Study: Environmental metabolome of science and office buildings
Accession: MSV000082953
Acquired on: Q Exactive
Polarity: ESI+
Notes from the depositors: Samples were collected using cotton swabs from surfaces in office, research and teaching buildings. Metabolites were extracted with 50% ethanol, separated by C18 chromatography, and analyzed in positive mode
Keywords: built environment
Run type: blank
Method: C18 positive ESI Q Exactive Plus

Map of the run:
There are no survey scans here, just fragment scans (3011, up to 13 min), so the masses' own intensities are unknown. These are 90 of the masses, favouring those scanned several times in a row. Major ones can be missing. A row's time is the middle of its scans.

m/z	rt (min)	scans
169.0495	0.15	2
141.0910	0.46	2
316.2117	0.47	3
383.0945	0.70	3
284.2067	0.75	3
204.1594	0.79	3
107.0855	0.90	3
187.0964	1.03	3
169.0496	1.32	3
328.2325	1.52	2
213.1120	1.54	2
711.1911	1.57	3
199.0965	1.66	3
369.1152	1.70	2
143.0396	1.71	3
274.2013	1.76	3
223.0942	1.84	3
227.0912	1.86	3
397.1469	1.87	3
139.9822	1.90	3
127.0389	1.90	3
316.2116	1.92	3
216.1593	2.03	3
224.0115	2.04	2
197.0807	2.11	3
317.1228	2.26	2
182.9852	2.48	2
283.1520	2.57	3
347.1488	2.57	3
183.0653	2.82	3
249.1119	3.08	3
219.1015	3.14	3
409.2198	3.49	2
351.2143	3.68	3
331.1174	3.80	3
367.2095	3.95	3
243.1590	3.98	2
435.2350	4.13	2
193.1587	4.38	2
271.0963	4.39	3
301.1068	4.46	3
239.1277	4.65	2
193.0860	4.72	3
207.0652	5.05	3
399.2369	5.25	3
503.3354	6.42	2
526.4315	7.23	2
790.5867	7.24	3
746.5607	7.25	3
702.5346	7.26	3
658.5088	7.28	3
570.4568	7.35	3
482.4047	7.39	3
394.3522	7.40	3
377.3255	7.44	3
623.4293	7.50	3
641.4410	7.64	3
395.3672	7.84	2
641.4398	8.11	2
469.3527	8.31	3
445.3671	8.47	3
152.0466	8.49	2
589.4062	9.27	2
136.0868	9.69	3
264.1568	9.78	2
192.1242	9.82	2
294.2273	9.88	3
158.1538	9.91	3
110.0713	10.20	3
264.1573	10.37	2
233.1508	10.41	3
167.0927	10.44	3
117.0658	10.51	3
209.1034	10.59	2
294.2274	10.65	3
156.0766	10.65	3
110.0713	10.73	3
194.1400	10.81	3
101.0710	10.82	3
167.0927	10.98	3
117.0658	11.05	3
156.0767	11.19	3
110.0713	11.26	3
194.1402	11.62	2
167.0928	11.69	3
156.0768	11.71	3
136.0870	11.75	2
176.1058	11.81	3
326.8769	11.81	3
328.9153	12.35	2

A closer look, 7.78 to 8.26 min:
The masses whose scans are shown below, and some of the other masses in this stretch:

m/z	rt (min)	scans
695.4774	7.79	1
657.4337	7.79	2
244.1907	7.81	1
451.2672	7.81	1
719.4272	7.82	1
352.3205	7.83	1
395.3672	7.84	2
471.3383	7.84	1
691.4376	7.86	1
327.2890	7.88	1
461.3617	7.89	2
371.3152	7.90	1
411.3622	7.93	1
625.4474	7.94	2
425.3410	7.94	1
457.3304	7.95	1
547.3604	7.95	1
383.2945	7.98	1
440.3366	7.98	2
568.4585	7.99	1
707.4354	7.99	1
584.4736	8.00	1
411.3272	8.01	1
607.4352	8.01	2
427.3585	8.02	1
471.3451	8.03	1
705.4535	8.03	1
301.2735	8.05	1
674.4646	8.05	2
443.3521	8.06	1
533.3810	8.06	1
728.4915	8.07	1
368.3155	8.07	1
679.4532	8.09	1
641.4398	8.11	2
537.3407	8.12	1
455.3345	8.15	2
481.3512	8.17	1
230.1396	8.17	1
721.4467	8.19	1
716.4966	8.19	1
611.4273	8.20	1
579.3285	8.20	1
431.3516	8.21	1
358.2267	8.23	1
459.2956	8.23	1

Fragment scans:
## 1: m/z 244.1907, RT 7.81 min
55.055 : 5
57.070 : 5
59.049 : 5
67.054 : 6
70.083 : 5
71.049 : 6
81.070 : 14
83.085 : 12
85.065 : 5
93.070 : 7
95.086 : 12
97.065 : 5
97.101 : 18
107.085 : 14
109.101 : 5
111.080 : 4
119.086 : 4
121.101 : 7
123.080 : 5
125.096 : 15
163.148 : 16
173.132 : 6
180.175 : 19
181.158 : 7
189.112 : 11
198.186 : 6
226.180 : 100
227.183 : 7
Ion C13H26NO3+, likely [M+H]+ of C13H25NO3; structure open. (p = 0.95). Class: Fatty Acyls.
Annotated peaks: 226.180 = C13H24NO2+ (loss of H2O) | 198.186 = C12H24NO+ (loss of CH2O2) | 181.158 = C12H21O+ (loss of CH5NO2) | 180.175 = C12H22N+ (loss of CH2O2 + H2O) | 173.132 = C13H17+ | 163.148 = C12H19+ | 119.086 = C9H11+ | 111.080 = C7H11O+ | 109.101 = C8H13+ | 107.085 = C8H11+ | 97.101 = C7H13+ | 97.065 = C6H9O+ | 95.086 = C7H11+ | 93.070 = C7H9+ | 85.065 = C5H9O+ | 83.085 = C6H11+ | 81.070 = C6H9+ | 71.049 = C4H7O+ | 67.054 = C5H7+ | 59.049 = C3H7O+ | 57.070 = C4H9+ | 55.055 = C4H7+
Possible structures for C13H25NO3 [M+H]+ (probability): 0.21 13-amino-13-oxotridecanoic acid, NC(=O)CCCCCCCCCCCC(=O)O (in silico) | 0.79 none of these

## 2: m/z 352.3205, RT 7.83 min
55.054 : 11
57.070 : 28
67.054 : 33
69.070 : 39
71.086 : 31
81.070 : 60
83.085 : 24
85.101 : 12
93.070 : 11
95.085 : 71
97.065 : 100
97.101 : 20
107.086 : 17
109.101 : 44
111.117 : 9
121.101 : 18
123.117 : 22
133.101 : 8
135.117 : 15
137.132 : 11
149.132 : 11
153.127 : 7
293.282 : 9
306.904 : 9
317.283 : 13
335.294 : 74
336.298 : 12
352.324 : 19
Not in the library, but it fragments like FA 22:1 amide offset by +13.9793 = +O -H2. That gives C22H41NO2 ([M+H]+). The formula is firmer than the structure.
Annotated peaks: 352.324 = precursor | 335.294 = C22H39O2+ (loss of NH3) | 317.283 = C22H37O+ (loss of H2O + NH3) | 149.132 = C11H17+ | 137.132 = C10H17+ | 135.117 = C10H15+ | 123.117 = C9H15+ | 111.117 = C8H15+ | 109.101 = C8H13+ | 107.086 = C8H11+ | 97.101 = C7H13+ | 97.065 = C6H9O+ | 95.085 = C7H11+ | 93.070 = C7H9+ | 85.101 = C6H13+ | 83.085 = C6H11+ | 81.070 = C6H9+ | 71.086 = C5H11+ | 69.070 = C5H9+ | 67.054 = C5H7+ | 57.070 = C4H9+ | 55.054 = C4H7+

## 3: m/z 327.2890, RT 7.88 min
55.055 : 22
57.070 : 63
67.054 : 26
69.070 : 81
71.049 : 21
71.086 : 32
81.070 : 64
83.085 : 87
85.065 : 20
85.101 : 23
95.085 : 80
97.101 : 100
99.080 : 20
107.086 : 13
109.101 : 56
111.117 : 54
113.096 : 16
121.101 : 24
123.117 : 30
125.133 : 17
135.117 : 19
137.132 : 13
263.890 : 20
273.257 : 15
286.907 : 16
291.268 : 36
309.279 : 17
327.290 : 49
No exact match. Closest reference: FA 18:1 ([M+H]+ 283.2632), shifted by +44.0262 (+C2H4O). Formula C20H38O3, [M+H]+. The formula is firmer than the structure.
Annotated peaks: 327.290 = precursor | 309.279 = C20H37O2+ (loss of H2O) | 291.268 = C20H35O+ (loss of 2 H2O) | 137.132 = C10H17+ | 135.117 = C10H15+ | 123.117 = C9H15+ | 113.096 = C7H13O+ | 111.117 = C8H15+ | 109.101 = C8H13+ | 107.086 = C8H11+ | 99.080 = C6H11O+ | 97.101 = C7H13+ | 95.085 = C7H11+ | 85.101 = C6H13+ | 85.065 = C5H9O+ | 83.085 = C6H11+ | 81.070 = C6H9+ | 71.086 = C5H11+ | 71.049 = C4H7O+ | 69.070 = C5H9+ | 67.054 = C5H7+ | 57.070 = C4H9+ | 55.055 = C4H7+

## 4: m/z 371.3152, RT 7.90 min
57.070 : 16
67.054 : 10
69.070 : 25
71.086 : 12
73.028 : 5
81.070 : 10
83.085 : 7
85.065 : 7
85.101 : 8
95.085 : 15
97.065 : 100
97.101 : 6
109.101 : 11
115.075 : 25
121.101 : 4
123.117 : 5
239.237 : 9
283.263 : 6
Ion C22H43O4+, likely [M+H]+ of C22H42O4; structure open. (p = 0.87). Class: Fatty Acyls.
Annotated peaks: 283.263 = C18H35O2+ (loss of C4H8O2) | 239.237 = C16H31O+ | 123.117 = C9H15+ | 115.075 = C6H11O2+ | 109.101 = C8H13+ | 97.101 = C7H13+ | 97.065 = C6H9O+ | 95.085 = C7H11+ | 85.101 = C6H13+ | 85.065 = C5H9O+ | 83.085 = C6H11+ | 81.070 = C6H9+ | 73.028 = C3H5O2+ | 71.086 = C5H11+ | 69.070 = C5H9+ | 67.054 = C5H7+ | 57.070 = C4H9+

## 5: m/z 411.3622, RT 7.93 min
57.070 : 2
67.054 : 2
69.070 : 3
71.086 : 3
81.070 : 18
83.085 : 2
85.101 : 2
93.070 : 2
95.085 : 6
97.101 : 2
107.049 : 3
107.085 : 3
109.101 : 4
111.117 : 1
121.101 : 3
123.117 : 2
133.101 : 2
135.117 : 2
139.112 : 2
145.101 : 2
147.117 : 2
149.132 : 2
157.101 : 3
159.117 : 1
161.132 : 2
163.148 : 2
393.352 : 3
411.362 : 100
Ion C29H47O+, likely [M+H]+ of C29H46O; structure open. (p = 0.80). Class: Steroids and steroid derivatives.
Annotated peaks: 411.362 = precursor | 393.352 = C29H45+ (loss of H2O) | 163.148 = C12H19+ | 161.132 = C12H17+ | 159.117 = C12H15+ | 157.101 = C12H13+ | 149.132 = C11H17+ | 147.117 = C11H15+ | 145.101 = C11H13+ | 139.112 = C9H15O+ | 135.117 = C10H15+ | 133.101 = C10H13+ | 123.117 = C9H15+ | 111.117 = C8H15+ | 109.101 = C8H13+ | 107.085 = C8H11+ | 107.049 = C7H7O+ | 97.101 = C7H13+ | 95.085 = C7H11+ | 93.070 = C7H9+ | 85.101 = C6H13+ | 83.085 = C6H11+ | 81.070 = C6H9+ | 71.086 = C5H11+ | 69.070 = C5H9+ | 67.054 = C5H7+ | 57.070 = C4H9+
Possible structures (probability): 0.32 Stigmasta-3,5-dien-7-one, CCC(CCC(C)C1CCC2C3C(=O)C=C4C=CCCC4(C)C3CCC12C)C(C)C as [M+H]+ | 0.06 CCC(CCC(C)C1CCC2C3C(=O)C=C4CC(O)CCC4(C)C3CCC12C)C(C)C as [M+H-H2O]+ | 0.04 Stigmasta-4,6-dien-3-one, CCC(CCC(C)C1CCC2C3C=CC4=CC(=O)CCC4(C)C3CCC12C)C(C)C as [M+H]+ | 0.58 none of these

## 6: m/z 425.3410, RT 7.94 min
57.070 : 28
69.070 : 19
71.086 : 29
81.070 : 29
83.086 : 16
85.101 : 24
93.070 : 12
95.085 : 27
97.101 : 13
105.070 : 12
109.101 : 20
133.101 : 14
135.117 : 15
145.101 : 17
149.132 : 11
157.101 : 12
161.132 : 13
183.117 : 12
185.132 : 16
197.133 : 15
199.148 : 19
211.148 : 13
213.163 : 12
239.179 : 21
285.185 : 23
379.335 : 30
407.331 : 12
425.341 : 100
The ion is C29H45O2+. (p = 0.93).
Annotated peaks: 425.341 = precursor | 407.331 = C29H43O+ (loss of H2O) | 379.335 = C28H43+ (loss of CH2O2) | 285.185 = C19H25O2+ | 239.179 = C18H23+ | 213.163 = C16H21+ | 211.148 = C16H19+ | 199.148 = C15H19+ | 197.133 = C15H17+ | 185.132 = C14H17+ | 183.117 = C14H15+ | 161.132 = C12H17+ | 157.101 = C12H13+ | 149.132 = C11H17+ | 145.101 = C11H13+ | 135.117 = C10H15+ | 133.101 = C10H13+ | 109.101 = C8H13+ | 105.070 = C8H9+ | 97.101 = C7H13+ | 95.085 = C7H11+ | 93.070 = C7H9+ | 85.101 = C6H13+ | 83.086 = C6H11+ | 81.070 = C6H9+ | 71.086 = C5H11+ | 69.070 = C5H9+ | 57.070 = C4H9+

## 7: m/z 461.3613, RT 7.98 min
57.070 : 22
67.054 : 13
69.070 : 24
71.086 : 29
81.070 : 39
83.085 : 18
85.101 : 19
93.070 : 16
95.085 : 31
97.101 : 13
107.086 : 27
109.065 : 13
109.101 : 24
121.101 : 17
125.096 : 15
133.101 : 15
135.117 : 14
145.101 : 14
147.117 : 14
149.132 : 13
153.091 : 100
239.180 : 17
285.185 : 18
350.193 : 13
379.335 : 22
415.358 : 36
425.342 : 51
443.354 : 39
The ion is C29H49O4+. (p = 0.95). Class: Steroids and steroid derivatives.
Annotated peaks: 425.342 = C29H45O2+ (loss of 2 H2O) | 415.358 = C28H47O2+ (loss of CH2O2) | 379.335 = C28H43+ | 239.180 = C18H23+ | 153.091 = C9H13O2+ | 149.132 = C11H17+ | 147.117 = C11H15+ | 145.101 = C11H13+ | 135.117 = C10H15+ | 133.101 = C10H13+ | 109.101 = C8H13+ | 109.065 = C7H9O+ | 107.086 = C8H11+ | 97.101 = C7H13+ | 95.085 = C7H11+ | 93.070 = C7H9+ | 85.101 = C6H13+ | 83.085 = C6H11+ | 81.070 = C6H9+ | 71.086 = C5H11+ | 69.070 = C5H9+ | 67.054 = C5H7+ | 57.070 = C4H9+

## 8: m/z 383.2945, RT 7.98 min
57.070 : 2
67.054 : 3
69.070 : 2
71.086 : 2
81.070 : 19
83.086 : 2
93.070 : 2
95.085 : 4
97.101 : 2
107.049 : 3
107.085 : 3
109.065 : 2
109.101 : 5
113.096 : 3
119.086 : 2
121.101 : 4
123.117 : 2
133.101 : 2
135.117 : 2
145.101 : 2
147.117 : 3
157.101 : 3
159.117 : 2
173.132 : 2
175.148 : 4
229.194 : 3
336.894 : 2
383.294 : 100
The ion is C26H39O2+. (p = 0.99).
Annotated peaks: 383.294 = precursor | 229.194 = C17H25+ | 175.148 = C13H19+ | 173.132 = C13H17+ | 159.117 = C12H15+ | 157.101 = C12H13+ | 147.117 = C11H15+ | 145.101 = C11H13+ | 135.117 = C10H15+ | 133.101 = C10H13+ | 123.117 = C9H15+ | 119.086 = C9H11+ | 113.096 = C7H13O+ | 109.101 = C8H13+ | 109.065 = C7H9O+ | 107.085 = C8H11+ | 107.049 = C7H7O+ | 97.101 = C7H13+ | 95.085 = C7H11+ | 93.070 = C7H9+ | 83.086 = C6H11+ | 81.070 = C6H9+ | 71.086 = C5H11+ | 69.070 = C5H9+ | 67.054 = C5H7+ | 57.070 = C4H9+

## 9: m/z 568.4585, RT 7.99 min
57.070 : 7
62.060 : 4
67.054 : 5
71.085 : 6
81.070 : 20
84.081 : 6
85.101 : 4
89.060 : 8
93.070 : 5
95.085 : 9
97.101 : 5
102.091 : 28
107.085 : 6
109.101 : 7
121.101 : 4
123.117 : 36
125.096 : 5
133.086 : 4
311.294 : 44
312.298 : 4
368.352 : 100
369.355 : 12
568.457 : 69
Ion C33H62NO6+, likely [M+H]+ of C33H61NO6; structure open. (p = 0.93). Class: Fatty Acyls.
Annotated peaks: 568.457 = precursor | 368.352 = C23H46NO2+ | 311.294 = C20H39O2+ | 123.117 = C9H15+ | 109.101 = C8H13+ | 107.085 = C8H11+ | 102.091 = C5H12NO+ | 97.101 = C7H13+ | 95.085 = C7H11+ | 93.070 = C7H9+ | 85.101 = C6H13+ | 84.081 = C5H10N+ | 81.070 = C6H9+ | 71.085 = C5H11+ | 67.054 = C5H7+ | 62.060 = C2H8NO+ | 57.070 = C4H9+
Possible structures for C33H61NO6 [M+H]+ (probability): 0.22 CCCCCCCCCCCCCCCCCC(=O)OCCN1C(C)(C)CC(OC(=O)CCC(=O)O)CC1(C)C (in silico) | 0.78 none of these

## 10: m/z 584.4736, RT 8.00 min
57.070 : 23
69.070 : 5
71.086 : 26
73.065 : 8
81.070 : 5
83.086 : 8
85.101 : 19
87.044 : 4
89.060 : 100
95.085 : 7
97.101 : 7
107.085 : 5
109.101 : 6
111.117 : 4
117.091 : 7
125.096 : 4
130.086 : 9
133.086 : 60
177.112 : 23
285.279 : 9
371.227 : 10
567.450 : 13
The ion is C30H66NO9+. (p = 1.00). Class: Organooxygen compounds.
Annotated peaks: 371.227 = C16H35O9+ | 285.279 = C18H37O2+ | 177.112 = C8H17O4+ | 133.086 = C6H13O3+ | 117.091 = C6H13O2+ | 111.117 = C8H15+ | 109.101 = C8H13+ | 107.085 = C8H11+ | 97.101 = C7H13+ | 95.085 = C7H11+ | 89.060 = C4H9O2+ | 87.044 = C4H7O2+ | 85.101 = C6H13+ | 83.086 = C6H11+ | 81.070 = C6H9+ | 73.065 = C4H9O+ | 71.086 = C5H11+ | 69.070 = C5H9+ | 57.070 = C4H9+

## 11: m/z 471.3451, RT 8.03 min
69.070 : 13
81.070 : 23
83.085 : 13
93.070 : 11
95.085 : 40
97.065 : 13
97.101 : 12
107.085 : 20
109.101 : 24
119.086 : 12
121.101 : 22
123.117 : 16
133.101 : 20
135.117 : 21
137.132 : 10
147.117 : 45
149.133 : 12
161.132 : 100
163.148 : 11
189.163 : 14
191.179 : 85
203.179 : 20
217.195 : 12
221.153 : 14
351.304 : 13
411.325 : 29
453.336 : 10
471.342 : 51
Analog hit: Ursolic acid 3-acetate | CC(=O)OC1CCC2(C)C(CCC3(C)C2CC=C2C4C(C)C(C)CCC4(C(=O)O)CCC23C)C1(C)C | [M+H]+ | delta -28.0313 | -C2H4. That gives C30H46O4 ([M+H]+). The link is tentative.
Annotated peaks: 471.342 = precursor | 411.325 = C28H43O2+ (loss of C2H4O2) | 221.153 = C14H21O2+ | 217.195 = C16H25+ | 203.179 = C15H23+ | 191.179 = C14H23+ | 189.163 = C14H21+ | 163.148 = C12H19+ | 161.132 = C12H17+ | 149.133 = C11H17+ | 147.117 = C11H15+ | 135.117 = C10H15+ | 133.101 = C10H13+ | 123.117 = C9H15+ | 119.086 = C9H11+ | 109.101 = C8H13+ | 107.085 = C8H11+ | 97.101 = C7H13+ | 95.085 = C7H11+ | 93.070 = C7H9+ | 83.085 = C6H11+ | 81.070 = C6H9+ | 69.070 = C5H9+

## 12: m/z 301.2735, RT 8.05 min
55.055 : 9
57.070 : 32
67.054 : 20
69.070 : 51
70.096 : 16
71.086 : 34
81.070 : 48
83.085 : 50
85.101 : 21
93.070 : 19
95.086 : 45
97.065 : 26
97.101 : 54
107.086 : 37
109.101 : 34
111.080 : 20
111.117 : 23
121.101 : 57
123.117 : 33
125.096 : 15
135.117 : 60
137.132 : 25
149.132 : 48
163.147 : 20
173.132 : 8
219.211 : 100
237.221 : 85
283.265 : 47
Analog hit: 16-hydroxypalmitic acid | O=C(O)CCCCCCCCCCCCCCCO | [M+H]+ | delta +28.0313 | +C2H4. That gives C18H36O3 ([M+H]+). Most simply C2H4 more (chain two carbons longer, or two methyls), position undetermined. The scaffold is a hypothesis.
Annotated peaks: 237.221 = C16H29O+ | 219.211 = C16H27+ | 163.147 = C12H19+ | 149.132 = C11H17+ | 137.132 = C10H17+ | 135.117 = C10H15+ | 123.117 = C9H15+ | 111.117 = C8H15+ | 111.080 = C7H11O+ | 109.101 = C8H13+ | 107.086 = C8H11+ | 97.101 = C7H13+ | 97.065 = C6H9O+ | 95.086 = C7H11+ | 93.070 = C7H9+ | 85.101 = C6H13+ | 83.085 = C6H11+ | 81.070 = C6H9+ | 71.086 = C5H11+ | 69.070 = C5H9+ | 67.054 = C5H7+ | 57.070 = C4H9+ | 55.055 = C4H7+

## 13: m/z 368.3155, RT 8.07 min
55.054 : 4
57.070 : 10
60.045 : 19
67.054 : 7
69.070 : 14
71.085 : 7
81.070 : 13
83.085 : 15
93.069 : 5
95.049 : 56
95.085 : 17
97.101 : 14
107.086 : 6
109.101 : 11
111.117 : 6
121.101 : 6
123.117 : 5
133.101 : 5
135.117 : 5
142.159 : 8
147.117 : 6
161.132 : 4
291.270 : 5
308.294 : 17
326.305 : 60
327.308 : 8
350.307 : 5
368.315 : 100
Tentative composition C22H42NO3+. (p = 0.81).
Annotated peaks: 368.315 = precursor | 326.305 = C20H40NO2+ (loss of C2H2O) | 308.294 = C20H38NO+ (loss of C2H4O2) | 161.132 = C12H17+ | 147.117 = C11H15+ | 142.159 = C9H20N+ | 135.117 = C10H15+ | 133.101 = C10H13+ | 123.117 = C9H15+ | 111.117 = C8H15+ | 109.101 = C8H13+ | 107.086 = C8H11+ | 97.101 = C7H13+ | 95.085 = C7H11+ | 95.049 = C6H7O+ | 93.069 = C7H9+ | 83.085 = C6H11+ | 81.070 = C6H9+ | 71.085 = C5H11+ | 69.070 = C5H9+ | 67.054 = C5H7+ | 60.045 = C2H6NO+ | 57.070 = C4H9+ | 55.054 = C4H7+

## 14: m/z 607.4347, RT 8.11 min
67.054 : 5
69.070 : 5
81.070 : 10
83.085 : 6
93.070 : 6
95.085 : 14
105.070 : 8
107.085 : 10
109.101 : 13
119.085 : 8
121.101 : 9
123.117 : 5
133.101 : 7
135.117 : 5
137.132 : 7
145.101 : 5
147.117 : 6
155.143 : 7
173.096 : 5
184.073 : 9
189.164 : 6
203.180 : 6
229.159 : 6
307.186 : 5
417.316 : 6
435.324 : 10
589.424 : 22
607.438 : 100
The ion is best explained as C39H59O5+.
Annotated peaks: 607.438 = precursor | 589.424 = C39H57O4+ (loss of H2O) | 435.324 = C30H43O2+ | 417.316 = C30H41O+ | 229.159 = C16H21O+ | 203.180 = C15H23+ | 189.164 = C14H21+ | 173.096 = C12H13O+ | 155.143 = C10H19O+ | 147.117 = C11H15+ | 145.101 = C11H13+ | 137.132 = C10H17+ | 135.117 = C10H15+ | 133.101 = C10H13+ | 123.117 = C9H15+ | 119.085 = C9H11+ | 109.101 = C8H13+ | 107.085 = C8H11+ | 105.070 = C8H9+ | 95.085 = C7H11+ | 93.070 = C7H9+ | 83.085 = C6H11+ | 81.070 = C6H9+ | 69.070 = C5H9+ | 67.054 = C5H7+

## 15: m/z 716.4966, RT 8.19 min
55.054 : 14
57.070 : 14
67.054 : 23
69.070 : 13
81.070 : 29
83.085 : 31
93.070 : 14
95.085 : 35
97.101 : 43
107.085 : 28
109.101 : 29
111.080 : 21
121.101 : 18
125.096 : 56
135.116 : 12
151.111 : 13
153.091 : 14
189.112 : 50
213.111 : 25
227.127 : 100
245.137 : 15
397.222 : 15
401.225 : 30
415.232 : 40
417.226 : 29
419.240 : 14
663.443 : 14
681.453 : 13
The ion is C38H70NO11+. (p = 0.93).
Annotated peaks: 415.232 = C21H35O8+ | 397.222 = C21H33O7+ | 245.137 = C12H21O5+ | 227.127 = C12H19O4+ | 213.111 = C11H17O4+ | 189.112 = C9H17O4+ | 153.091 = C9H13O2+ | 151.111 = C10H15O+ | 135.116 = C10H15+ | 111.080 = C7H11O+ | 109.101 = C8H13+ | 107.085 = C8H11+ | 97.101 = C7H13+ | 95.085 = C7H11+ | 93.070 = C7H9+ | 83.085 = C6H11+ | 81.070 = C6H9+ | 69.070 = C5H9+ | 67.054 = C5H7+ | 57.070 = C4H9+ | 55.054 = C4H7+

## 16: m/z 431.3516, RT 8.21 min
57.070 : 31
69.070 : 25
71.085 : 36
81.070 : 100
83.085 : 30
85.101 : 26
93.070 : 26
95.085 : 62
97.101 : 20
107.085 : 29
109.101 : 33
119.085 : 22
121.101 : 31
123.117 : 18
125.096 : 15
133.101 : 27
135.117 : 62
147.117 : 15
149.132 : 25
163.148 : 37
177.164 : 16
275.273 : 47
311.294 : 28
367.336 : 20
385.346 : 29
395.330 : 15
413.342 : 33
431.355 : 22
The ion is C28H47O3+. (p = 1.00).
Annotated peaks: 431.355 = precursor | 413.342 = C28H45O2+ (loss of H2O) | 395.330 = C28H43O+ (loss of 2 H2O) | 385.346 = C27H45O+ (loss of CH2O2) | 367.336 = C27H43+ (loss of CH2O2 + H2O) | 311.294 = C20H39O2+ | 275.273 = C20H35+ | 177.164 = C13H21+ | 163.148 = C12H19+ | 149.132 = C11H17+ | 147.117 = C11H15+ | 135.117 = C10H15+ | 133.101 = C10H13+ | 123.117 = C9H15+ | 119.085 = C9H11+ | 109.101 = C8H13+ | 107.085 = C8H11+ | 97.101 = C7H13+ | 95.085 = C7H11+ | 93.070 = C7H9+ | 85.101 = C6H13+ | 83.085 = C6H11+ | 81.070 = C6H9+ | 71.085 = C5H11+ | 69.070 = C5H9+ | 57.070 = C4H9+

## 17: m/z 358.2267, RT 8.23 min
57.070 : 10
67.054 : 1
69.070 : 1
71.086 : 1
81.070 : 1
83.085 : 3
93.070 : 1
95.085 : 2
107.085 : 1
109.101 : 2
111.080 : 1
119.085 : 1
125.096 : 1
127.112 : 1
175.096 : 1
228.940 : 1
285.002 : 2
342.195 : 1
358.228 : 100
By mass alone: 127.112 C8H15O+, 119.085 C9H11+, 111.080 C7H11O+, 109.101 C8H13+, 107.085 C8H11+, 95.085 C7H11+, 93.070 C7H9+, 83.085 C6H11+, 81.070 C6H9+, 71.086 C5H11+, 69.070 C5H9+, 67.054 C5H7+, 57.070 C4H9+.

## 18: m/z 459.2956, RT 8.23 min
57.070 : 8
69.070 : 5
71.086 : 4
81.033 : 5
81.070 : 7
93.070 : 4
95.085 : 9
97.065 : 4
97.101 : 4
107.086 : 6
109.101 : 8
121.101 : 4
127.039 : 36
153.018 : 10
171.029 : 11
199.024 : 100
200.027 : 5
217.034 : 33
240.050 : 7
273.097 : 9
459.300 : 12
Ion C24H43O8+, likely [M+H]+ of C24H42O8; structure open. (p = 0.92). Class: Carboxylic acids and derivatives.
Annotated peaks: 459.300 = precursor | 273.097 = C12H17O7+ | 217.034 = C8H9O7+ | 199.024 = C8H7O6+ | 171.029 = C7H7O5+ | 153.018 = C7H5O4+ | 127.039 = C6H7O3+ | 109.101 = C8H13+ | 107.086 = C8H11+ | 97.101 = C7H13+ | 97.065 = C6H9O+ | 95.085 = C7H11+ | 93.070 = C7H9+ | 81.070 = C6H9+ | 81.033 = C5H5O+ | 71.086 = C5H11+ | 69.070 = C5H9+ | 57.070 = C4H9+
Possible structures for C24H42O8 [M+H]+ (probability): 0.37 tetrabutyl butane-1,2,3,4-tetracarboxylate, CCCCOC(=O)CC(C(=O)OCCCC)C(CC(=O)OCCCC)C(=O)OCCCC | 0.13 tetrakis(2-methylpropyl) butane-1,2,3,4-tetracarboxylate, CC(C)COC(=O)CC(C(=O)OCC(C)C)C(CC(=O)OCC(C)C)C(=O)OCC(C)C | 0.04 tetrabutan-2-yl butane-1,2,3,4-tetracarboxylate, CCC(C)OC(=O)CC(C(=O)OC(C)CC)C(CC(=O)OC(C)CC)C(=O)OC(C)CC | 0.03 tetratert-butyl butane-1,2,3,4-tetracarboxylate, CC(C)(C)OC(=O)CC(C(=O)OC(C)(C)C)C(CC(=O)OC(C)(C)C)C(=O)OC(C)(C)C | 0.43 none of these

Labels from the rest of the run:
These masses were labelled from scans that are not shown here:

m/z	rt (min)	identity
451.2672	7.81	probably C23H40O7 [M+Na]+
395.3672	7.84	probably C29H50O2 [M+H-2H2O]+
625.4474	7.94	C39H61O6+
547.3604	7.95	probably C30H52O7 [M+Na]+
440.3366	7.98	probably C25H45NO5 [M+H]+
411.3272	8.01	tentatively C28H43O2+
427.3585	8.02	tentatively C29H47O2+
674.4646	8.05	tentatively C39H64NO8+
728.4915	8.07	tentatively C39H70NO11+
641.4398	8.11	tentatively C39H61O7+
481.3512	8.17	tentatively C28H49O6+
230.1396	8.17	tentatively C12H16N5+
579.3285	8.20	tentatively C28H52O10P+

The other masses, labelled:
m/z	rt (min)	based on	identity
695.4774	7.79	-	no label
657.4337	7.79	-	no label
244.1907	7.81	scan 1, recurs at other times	probably C13H25NO3 [M+H]+ (perhaps background, or a peak's tail)
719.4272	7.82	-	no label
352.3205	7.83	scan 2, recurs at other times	probably C22H41NO2 [M+H]+ (perhaps background, or a peak's tail)
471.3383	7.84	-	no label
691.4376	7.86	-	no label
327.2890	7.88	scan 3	probably C20H38O3 [M+H]+
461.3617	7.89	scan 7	C29H49O4+
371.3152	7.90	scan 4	probably C22H42O4 [M+H]+
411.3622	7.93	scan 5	probably C29H46O [M+H]+
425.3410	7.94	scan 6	C29H45O2+
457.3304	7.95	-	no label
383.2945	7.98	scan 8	C26H39O2+
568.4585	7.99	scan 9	probably C33H61NO6 [M+H]+
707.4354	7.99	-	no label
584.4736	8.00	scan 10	C30H66NO9+
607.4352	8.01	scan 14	C39H59O5+
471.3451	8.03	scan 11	probably C30H46O4 [M+H]+
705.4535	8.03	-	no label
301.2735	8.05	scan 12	probably C18H36O3 [M+H]+
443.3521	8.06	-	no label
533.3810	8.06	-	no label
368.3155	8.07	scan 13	tentatively C22H42NO3+
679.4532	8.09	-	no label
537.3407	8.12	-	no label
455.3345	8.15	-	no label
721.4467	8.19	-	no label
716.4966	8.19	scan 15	C38H70NO11+
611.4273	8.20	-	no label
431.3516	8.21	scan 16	C28H47O3+
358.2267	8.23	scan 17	no label
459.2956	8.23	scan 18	probably C24H42O8 [M+H]+